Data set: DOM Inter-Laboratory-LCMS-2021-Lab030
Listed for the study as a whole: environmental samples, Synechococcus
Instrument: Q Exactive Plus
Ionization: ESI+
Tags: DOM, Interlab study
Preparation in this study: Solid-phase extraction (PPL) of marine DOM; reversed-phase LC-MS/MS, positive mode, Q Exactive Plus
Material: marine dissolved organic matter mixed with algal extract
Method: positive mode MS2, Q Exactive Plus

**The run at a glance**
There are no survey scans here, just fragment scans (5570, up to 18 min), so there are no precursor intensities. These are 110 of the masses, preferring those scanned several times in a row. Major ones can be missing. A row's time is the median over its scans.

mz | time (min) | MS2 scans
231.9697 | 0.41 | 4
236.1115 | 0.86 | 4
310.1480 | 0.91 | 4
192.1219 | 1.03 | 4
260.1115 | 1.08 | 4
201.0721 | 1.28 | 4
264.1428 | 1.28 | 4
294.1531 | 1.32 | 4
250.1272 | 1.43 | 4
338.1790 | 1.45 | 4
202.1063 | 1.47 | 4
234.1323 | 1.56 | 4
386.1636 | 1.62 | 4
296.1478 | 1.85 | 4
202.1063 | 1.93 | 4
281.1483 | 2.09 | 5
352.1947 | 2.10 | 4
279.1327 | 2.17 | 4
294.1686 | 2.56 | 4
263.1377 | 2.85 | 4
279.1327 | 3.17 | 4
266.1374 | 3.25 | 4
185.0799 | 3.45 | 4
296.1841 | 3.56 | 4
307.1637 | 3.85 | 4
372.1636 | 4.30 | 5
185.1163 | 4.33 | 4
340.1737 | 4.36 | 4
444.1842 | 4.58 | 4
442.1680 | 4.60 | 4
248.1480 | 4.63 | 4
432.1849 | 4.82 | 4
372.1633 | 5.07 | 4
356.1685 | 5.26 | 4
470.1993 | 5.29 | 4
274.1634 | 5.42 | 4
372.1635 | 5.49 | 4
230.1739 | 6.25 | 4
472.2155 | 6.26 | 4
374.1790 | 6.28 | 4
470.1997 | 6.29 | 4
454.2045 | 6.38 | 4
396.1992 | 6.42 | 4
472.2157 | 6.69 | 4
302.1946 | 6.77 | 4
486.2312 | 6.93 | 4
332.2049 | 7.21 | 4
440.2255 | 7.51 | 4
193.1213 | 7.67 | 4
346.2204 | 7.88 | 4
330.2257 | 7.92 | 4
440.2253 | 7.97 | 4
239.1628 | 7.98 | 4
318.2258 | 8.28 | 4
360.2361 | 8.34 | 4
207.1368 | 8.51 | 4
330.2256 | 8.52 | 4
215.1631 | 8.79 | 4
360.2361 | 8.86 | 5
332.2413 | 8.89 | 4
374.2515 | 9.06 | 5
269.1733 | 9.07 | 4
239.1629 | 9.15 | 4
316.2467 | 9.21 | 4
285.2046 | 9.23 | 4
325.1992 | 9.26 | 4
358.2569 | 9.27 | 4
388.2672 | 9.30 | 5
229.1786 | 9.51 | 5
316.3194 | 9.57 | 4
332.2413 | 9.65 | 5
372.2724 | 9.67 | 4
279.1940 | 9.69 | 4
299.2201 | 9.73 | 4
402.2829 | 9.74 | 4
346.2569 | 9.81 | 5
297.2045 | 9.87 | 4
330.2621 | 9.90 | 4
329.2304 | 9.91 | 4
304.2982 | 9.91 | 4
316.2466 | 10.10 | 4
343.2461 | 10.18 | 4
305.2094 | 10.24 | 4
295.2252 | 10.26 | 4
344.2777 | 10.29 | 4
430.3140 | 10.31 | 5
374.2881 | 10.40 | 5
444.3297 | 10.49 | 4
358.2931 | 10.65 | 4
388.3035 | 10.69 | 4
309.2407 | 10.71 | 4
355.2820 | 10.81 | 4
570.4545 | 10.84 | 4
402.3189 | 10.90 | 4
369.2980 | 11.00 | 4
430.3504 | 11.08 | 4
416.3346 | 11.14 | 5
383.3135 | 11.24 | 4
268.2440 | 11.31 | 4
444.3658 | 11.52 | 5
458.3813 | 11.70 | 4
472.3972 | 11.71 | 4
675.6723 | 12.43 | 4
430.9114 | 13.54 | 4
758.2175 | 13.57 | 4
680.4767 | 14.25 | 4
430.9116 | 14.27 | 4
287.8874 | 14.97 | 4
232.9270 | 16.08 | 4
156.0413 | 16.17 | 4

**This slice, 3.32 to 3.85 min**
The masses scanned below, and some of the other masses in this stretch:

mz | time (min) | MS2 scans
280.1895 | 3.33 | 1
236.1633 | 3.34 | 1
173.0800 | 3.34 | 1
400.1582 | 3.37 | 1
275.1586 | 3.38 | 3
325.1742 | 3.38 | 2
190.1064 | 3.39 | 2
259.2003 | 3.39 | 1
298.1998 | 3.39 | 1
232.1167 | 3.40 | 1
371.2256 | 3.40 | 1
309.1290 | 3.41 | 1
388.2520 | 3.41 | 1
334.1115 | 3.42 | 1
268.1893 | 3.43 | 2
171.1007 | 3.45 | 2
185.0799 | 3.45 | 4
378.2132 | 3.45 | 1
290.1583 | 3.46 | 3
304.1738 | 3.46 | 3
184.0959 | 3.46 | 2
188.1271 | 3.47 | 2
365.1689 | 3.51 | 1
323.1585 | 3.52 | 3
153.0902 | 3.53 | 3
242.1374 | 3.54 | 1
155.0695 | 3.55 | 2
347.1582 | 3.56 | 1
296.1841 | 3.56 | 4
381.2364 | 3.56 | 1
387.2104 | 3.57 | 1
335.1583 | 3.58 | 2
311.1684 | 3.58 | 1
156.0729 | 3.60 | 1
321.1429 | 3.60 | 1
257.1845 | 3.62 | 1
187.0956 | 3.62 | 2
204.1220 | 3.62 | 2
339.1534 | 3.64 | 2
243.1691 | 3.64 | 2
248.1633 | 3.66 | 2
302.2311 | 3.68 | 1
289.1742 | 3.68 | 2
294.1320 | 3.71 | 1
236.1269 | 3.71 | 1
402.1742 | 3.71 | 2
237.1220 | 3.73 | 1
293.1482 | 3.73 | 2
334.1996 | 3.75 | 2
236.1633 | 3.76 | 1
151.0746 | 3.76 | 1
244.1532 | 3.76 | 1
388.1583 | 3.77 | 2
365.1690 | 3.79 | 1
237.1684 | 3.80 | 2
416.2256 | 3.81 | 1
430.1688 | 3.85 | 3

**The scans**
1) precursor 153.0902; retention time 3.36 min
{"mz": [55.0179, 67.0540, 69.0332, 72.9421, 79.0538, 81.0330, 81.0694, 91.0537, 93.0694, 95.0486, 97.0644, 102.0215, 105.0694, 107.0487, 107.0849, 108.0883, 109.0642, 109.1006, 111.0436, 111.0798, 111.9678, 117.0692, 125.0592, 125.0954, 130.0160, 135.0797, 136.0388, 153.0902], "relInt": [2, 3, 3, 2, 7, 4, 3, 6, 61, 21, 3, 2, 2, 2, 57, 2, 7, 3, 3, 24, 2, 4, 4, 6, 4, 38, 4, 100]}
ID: Assigned product ions: 107.0849 C8H11+, 93.0694 C7H9+. The ion is C9H13O2+. Possibly formed in the source. (p = 1.00)

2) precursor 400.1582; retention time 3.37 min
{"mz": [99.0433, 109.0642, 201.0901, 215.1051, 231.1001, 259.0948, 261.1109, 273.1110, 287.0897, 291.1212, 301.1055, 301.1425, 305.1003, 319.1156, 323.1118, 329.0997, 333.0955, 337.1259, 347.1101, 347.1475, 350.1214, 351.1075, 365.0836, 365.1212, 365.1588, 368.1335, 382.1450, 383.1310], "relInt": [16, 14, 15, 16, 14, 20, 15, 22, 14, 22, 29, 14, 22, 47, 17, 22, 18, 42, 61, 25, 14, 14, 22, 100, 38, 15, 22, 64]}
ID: Fragments: 383.1310 C18H23O9+, 365.1212 C18H21O8+, 347.1101 C18H19O7+, 319.1156 C17H19O6+. The ion is C18H26NO9+. (p = 1.00)

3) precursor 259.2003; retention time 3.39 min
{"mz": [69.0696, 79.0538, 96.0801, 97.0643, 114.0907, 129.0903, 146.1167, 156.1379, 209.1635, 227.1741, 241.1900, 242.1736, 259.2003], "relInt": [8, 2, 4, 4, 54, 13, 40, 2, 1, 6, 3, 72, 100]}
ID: Assigned product ions: 242.1736 C13H24NO3+, 146.1167 C7H16NO2+, 129.0903 C7H13O2+, 114.0907 C6H12NO+. Ion C13H27N2O3+, likely [M+H]+ of C13H26N2O3; structure open. (p = 0.99). Likely class: Fatty Acyls.
Candidates for C13H26N2O3 [M+H]+, with the chance of each: methyl 6-(6-aminohexanoylamino)hexanoate, COC(=O)CCCCCNC(=O)CCCCCN (in silico) (0.21); something else (0.79)

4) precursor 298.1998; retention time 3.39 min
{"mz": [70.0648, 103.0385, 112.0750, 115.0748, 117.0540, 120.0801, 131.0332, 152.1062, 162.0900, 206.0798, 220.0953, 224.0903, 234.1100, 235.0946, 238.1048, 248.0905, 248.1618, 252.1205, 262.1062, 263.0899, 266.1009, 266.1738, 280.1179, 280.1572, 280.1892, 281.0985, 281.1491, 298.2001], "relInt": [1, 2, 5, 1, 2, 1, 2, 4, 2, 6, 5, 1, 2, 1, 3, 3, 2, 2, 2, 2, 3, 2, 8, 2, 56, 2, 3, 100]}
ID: Fragment formulas: 280.1892 C16H26NO3+, 266.1738 C15H24NO3+, 152.1062 C9H14NO+, 131.0332 C5H7O4+, 112.0750 C6H10NO+. Ion C16H28NO4+, likely [M+H]+ of C16H27NO4; structure open. (p = 0.87)

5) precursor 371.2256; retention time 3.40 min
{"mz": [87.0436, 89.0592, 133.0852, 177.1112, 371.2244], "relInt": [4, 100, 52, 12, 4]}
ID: Peaks explained: 177.1112 C8H17O4+, 133.0852 C6H13O3+, 89.0592 C4H9O2+, 87.0436 C4H7O2+. The ion is C16H35O9+. (p = 0.99) Likely class: Organooxygen compounds.

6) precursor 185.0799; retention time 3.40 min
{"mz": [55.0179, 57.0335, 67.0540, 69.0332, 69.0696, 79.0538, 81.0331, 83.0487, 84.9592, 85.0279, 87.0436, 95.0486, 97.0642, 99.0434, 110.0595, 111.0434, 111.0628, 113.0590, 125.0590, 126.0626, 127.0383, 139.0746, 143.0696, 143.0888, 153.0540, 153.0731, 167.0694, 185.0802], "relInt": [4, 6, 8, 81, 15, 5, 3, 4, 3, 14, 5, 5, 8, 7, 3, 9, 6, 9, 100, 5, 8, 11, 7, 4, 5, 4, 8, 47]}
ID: Assigned ions: 125.0590 C7H9O2+, 69.0696 C5H9+, 69.0332 C4H5O+. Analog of 4,6-dioxoheptanoic acid (CC(=O)CC(=O)CCC(=O)O); mass difference +26.0157, +C2H2. Formula C9H12O4, [M+H]+. The formula is firmer than the structure.

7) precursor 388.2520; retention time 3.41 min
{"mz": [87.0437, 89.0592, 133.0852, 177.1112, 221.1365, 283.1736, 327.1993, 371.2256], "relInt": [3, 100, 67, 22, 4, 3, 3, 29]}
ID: Fragments: 371.2256 C16H35O9+, 133.0852 C6H13O3+, 89.0592 C4H9O2+. Best structure, with high confidence: Octaethylene glycol, OCCOCCOCCOCCOCCOCCOCCOCCO (C16H34O9, [M+NH4]+). (p = 0.92). Likely class: Organooxygen compounds.
Candidates for C16H34O9 [M+NH4]+, with the chance of each: Octaethylene glycol, OCCOCCOCCOCCOCCOCCOCCOCCO (0.92); something else (0.08)

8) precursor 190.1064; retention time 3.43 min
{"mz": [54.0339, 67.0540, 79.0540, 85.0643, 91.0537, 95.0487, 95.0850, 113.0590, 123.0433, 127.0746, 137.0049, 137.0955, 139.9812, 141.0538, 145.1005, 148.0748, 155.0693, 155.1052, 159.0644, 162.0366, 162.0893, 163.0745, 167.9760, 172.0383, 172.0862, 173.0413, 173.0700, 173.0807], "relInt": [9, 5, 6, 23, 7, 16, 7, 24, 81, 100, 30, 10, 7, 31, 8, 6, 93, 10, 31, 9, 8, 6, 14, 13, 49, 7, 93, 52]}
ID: Neutral losses: NH3 to 173.0807, CH5N to 159.0644, H2O + NH3 to 155.0693. By mass alone: 173.0807 C9H9N4+, 159.0644 C7H11O4+, 127.0746 C7H11O2+, 113.0590 C6H9O2+, 85.0643 C5H9O+.

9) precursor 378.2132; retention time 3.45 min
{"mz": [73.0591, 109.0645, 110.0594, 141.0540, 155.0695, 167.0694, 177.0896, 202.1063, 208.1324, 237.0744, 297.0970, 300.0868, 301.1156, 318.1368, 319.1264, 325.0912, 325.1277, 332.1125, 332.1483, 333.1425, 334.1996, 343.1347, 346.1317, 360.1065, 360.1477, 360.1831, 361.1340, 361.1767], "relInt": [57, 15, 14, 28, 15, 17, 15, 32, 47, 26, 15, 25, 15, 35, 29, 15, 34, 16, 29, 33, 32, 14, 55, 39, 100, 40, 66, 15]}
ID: By mass alone: 167.0694 C9H11O3+, 155.0695 C8H11O3+, 141.0540 C7H9O3+, 110.0594 C6H8NO+, 109.0645 C7H9O+.

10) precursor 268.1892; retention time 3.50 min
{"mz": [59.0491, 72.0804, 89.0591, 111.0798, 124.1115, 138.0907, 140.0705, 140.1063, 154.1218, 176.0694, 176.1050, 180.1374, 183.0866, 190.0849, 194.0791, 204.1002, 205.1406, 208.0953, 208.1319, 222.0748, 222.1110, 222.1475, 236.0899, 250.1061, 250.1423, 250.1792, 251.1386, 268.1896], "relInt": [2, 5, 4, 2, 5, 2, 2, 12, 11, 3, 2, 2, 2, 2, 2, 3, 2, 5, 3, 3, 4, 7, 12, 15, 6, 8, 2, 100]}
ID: Assigned ions: 250.1792 C15H24NO2+, 222.1475 C13H20NO2+, 154.1218 C9H16NO+, 140.1063 C8H14NO+. Best ion formula, uncertain: C15H26NO3+. (p = 0.68)

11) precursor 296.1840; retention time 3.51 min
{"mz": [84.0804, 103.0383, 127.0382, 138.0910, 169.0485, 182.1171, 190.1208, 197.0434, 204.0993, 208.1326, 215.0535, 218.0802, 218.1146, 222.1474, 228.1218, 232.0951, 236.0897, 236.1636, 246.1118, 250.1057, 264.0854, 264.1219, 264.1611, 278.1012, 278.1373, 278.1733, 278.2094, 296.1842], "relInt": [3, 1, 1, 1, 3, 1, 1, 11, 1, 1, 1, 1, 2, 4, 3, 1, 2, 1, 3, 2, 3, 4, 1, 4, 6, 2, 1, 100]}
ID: Best ion formula, uncertain: C16H26NO4+. This scan alone may not settle the call.

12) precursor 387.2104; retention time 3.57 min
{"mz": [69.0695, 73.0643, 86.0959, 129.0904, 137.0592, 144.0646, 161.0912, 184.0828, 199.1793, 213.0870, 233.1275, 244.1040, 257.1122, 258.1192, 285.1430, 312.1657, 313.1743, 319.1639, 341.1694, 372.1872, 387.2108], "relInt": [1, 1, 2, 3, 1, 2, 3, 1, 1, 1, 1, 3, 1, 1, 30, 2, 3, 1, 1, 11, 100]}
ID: Tentative formulas, best first: C18H31N2O7+, score 0.62. Assuming C18H31N2O7+: peaks explained: 313.1743 C15H25N2O5+, 285.1430 C13H21N2O5+.

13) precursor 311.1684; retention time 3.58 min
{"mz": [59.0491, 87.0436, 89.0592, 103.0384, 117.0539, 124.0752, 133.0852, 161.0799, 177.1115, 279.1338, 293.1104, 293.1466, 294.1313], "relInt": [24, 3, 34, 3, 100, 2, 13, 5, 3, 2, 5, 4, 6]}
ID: Peaks explained: 161.0799 C7H13O4+, 133.0852 C6H13O3+, 117.0539 C5H9O3+, 89.0592 C4H9O2+, 59.0491 C3H7O+. [M+H]+ of C13H26O8; best candidate, uncertain: COC(=O)COCCOCCOCCOCCOCCO. (p = 0.61). Likely class: Carboxylic acids and derivatives.
Candidates for C13H26O8 [M+H]+, with the chance of each: COC(=O)COCCOCCOCCOCCOCCO (0.61); something else (0.39)

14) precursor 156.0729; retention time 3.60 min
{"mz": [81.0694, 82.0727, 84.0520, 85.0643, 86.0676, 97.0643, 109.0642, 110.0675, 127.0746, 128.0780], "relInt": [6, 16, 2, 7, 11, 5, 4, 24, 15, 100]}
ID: The ion is C8H11O3+. What was isolated is the M+1 isotope of that ion.

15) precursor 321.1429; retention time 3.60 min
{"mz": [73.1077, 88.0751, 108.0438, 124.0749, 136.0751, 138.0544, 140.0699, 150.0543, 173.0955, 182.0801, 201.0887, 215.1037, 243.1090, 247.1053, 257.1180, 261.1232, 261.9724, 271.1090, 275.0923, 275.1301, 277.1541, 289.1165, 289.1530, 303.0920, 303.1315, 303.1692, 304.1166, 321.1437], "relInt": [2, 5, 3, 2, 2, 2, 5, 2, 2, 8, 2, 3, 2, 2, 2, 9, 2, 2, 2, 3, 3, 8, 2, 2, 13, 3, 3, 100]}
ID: The ion is C16H21N2O5+. This scan alone may not settle the call. (p = 0.95)

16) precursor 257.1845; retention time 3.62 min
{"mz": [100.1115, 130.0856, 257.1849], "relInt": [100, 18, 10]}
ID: Assigned product ions: 130.0856 C6H12NO2+, 100.1115 C6H14N+. Ion C13H25N2O3+, likely [M+H]+ of C13H24N2O3; structure open. (p = 0.74). Likely class: Carboxylic acids and derivatives.
Candidates for C13H24N2O3 [M+H]+, with the chance of each: CCC(C)C(NC)C(=O)N1CCCC1C(=O)OC (in silico) (0.12); something else (0.88)

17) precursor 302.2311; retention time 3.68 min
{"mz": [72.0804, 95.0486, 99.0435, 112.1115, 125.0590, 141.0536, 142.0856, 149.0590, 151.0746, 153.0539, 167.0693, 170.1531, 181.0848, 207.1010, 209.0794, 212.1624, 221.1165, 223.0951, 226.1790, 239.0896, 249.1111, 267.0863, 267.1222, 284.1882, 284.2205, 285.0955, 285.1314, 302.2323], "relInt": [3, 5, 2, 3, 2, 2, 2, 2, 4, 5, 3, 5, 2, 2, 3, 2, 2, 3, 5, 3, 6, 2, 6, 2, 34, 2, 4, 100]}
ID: Best ion formula, uncertain: C16H32NO4+. The call may need more than this one scan. (p = 0.54)

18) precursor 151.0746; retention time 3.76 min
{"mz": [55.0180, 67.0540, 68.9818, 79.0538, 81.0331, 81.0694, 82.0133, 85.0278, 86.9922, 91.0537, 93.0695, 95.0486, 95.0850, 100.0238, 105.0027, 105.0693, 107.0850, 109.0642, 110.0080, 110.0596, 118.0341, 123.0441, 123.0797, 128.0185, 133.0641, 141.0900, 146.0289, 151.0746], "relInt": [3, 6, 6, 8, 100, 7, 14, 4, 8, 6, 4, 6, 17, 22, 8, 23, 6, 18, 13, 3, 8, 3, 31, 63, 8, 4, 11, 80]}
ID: The ion is C9H11O2+. (p = 1.00)

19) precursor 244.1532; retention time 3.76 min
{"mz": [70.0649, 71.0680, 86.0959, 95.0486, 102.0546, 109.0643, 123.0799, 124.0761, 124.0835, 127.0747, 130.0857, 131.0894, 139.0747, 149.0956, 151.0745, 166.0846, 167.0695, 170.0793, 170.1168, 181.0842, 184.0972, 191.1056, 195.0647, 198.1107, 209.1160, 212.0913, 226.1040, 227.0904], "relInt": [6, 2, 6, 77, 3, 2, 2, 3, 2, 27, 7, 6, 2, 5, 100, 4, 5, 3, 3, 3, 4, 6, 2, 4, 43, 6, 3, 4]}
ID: Fragment formulas: 209.1160 C12H17O3+, 151.0745 C9H11O2+, 95.0486 C6H7O+. Ion C12H22NO4+, likely [M+NH4]+ of C12H18O4; structure open. (p = 0.96)

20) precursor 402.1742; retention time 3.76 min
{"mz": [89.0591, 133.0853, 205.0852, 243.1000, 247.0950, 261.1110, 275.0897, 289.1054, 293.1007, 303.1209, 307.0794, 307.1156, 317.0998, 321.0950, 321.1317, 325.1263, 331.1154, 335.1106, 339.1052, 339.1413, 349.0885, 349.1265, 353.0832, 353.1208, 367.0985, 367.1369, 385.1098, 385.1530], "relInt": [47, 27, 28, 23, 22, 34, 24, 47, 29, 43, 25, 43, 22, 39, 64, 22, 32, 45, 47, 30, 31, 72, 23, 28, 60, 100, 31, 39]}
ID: Assigned ions: 367.1369 C18H23O8+, 349.1265 C18H21O7+, 321.1317 C17H21O6+. Ion C18H28NO9+, likely [M+NH4]+ of C18H24O9; structure open. (p = 0.96)

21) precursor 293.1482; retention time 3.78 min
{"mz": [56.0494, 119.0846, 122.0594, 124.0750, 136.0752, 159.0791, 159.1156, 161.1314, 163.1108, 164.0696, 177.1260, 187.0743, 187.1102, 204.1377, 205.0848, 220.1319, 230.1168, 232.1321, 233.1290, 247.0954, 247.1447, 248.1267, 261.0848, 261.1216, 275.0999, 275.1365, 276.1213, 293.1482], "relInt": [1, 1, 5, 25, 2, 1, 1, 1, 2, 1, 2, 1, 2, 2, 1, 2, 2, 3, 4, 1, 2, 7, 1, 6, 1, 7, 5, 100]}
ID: Fragment formulas: 275.1365 C15H19N2O3+, 261.1216 C14H17N2O3+, 248.1267 C14H18NO3+, 124.0750 C7H10NO+. The ion is C15H21N2O4+. (p = 0.99)

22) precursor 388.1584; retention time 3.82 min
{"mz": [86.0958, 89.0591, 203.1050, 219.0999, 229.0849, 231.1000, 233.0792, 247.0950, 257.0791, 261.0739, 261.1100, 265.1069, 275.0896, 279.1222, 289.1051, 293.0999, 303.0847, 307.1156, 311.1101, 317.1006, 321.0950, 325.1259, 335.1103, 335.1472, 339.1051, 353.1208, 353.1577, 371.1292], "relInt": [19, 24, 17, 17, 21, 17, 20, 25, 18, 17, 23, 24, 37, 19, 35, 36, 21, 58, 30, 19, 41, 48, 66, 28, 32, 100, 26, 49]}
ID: Fragment formulas: 353.1208 C17H21O8+, 335.1103 C17H19O7+, 325.1259 C16H21O7+, 307.1156 C16H19O6+. The ion is C17H26NO9+. (p = 1.00) Likely class: Prenol lipids.

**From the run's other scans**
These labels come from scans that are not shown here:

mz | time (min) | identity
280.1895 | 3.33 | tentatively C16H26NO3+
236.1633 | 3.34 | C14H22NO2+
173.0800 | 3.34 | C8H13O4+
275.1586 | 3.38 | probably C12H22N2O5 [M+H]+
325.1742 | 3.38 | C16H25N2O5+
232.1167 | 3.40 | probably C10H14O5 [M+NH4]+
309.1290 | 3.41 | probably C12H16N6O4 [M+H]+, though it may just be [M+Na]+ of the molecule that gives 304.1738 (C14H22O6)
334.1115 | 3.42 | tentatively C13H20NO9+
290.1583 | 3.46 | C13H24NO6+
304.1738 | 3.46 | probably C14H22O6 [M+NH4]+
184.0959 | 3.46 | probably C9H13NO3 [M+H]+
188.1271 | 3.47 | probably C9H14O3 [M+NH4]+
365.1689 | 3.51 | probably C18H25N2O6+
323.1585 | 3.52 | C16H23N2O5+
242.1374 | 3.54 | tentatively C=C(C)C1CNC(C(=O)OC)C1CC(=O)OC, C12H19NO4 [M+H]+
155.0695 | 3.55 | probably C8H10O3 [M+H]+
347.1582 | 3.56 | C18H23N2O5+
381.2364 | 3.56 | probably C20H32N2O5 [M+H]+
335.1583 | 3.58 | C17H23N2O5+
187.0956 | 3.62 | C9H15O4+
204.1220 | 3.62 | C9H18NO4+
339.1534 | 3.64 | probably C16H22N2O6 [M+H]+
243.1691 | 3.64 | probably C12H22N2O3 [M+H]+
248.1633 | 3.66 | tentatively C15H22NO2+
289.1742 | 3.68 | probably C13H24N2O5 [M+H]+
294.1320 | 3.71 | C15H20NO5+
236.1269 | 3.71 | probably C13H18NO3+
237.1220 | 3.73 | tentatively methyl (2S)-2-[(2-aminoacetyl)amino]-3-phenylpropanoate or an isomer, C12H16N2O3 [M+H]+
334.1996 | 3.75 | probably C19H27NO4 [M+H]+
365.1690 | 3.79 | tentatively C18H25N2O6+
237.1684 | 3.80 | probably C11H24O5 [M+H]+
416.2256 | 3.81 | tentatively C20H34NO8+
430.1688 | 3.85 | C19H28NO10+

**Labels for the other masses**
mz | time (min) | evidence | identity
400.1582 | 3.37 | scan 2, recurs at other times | C18H26NO9+ (perhaps background, or a peak's tail)
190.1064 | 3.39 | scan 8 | no label
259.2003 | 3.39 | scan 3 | probably C13H26N2O3 [M+H]+
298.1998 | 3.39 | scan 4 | probably C16H27NO4 [M+H]+
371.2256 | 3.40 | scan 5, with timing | probably [M+H]+ of the molecule that gives 388.2520 (Octaethylene glycol), usually a lab contaminant
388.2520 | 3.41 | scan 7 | Octaethylene glycol, C16H34O9 [M+NH4]+, usually a lab contaminant
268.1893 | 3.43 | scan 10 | tentatively C15H26NO3+
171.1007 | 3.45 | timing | probably [M+H]+ of the molecule that gives 188.1271 (C9H14O3)
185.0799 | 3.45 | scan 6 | probably C9H12O4 [M+H]+
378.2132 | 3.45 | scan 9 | no label
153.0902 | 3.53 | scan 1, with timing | probably [M+H-H2O]+ of the molecule that gives 188.1271 (C9H14O3)
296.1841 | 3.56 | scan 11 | tentatively C16H26NO4+
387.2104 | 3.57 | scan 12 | no label
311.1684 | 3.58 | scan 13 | tentatively COC(=O)COCCOCCOCCOCCOCCO, C13H26O8 [M+H]+, usually a lab contaminant
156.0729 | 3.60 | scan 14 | perhaps an isotope peak of C8H11O3+
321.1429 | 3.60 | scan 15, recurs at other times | probably C16H21N2O5+ (perhaps background, or a peak's tail)
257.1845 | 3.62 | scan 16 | probably C13H24N2O3 [M+H]+
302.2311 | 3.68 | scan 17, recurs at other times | tentatively C16H32NO4+ (perhaps background, or a peak's tail)
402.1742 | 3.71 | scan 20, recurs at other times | probably C18H24O9 [M+NH4]+ (perhaps background, or a peak's tail)
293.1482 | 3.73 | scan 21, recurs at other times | C15H21N2O4+ (perhaps background, or a peak's tail)
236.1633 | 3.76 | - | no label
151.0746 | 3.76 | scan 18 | C9H11O2+
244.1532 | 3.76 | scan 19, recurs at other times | probably C12H18O4 [M+NH4]+ (perhaps background, or a peak's tail)
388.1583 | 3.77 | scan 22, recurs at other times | C17H26NO9+ (perhaps background, or a peak's tail)

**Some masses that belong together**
- At 3.41 min, 2 masses probably come from one molecule, Octaethylene glycol (C16H34O9), usually a lab contaminant: 388.2520 [M+NH4]+ and 371.2256 [M+H]+.
- At 3.47 min, 3 masses probably come from one molecule, C9H14O3: 188.1271 [M+NH4]+, 171.1007 [M+H]+ and 153.0902 [M+H-H2O]+.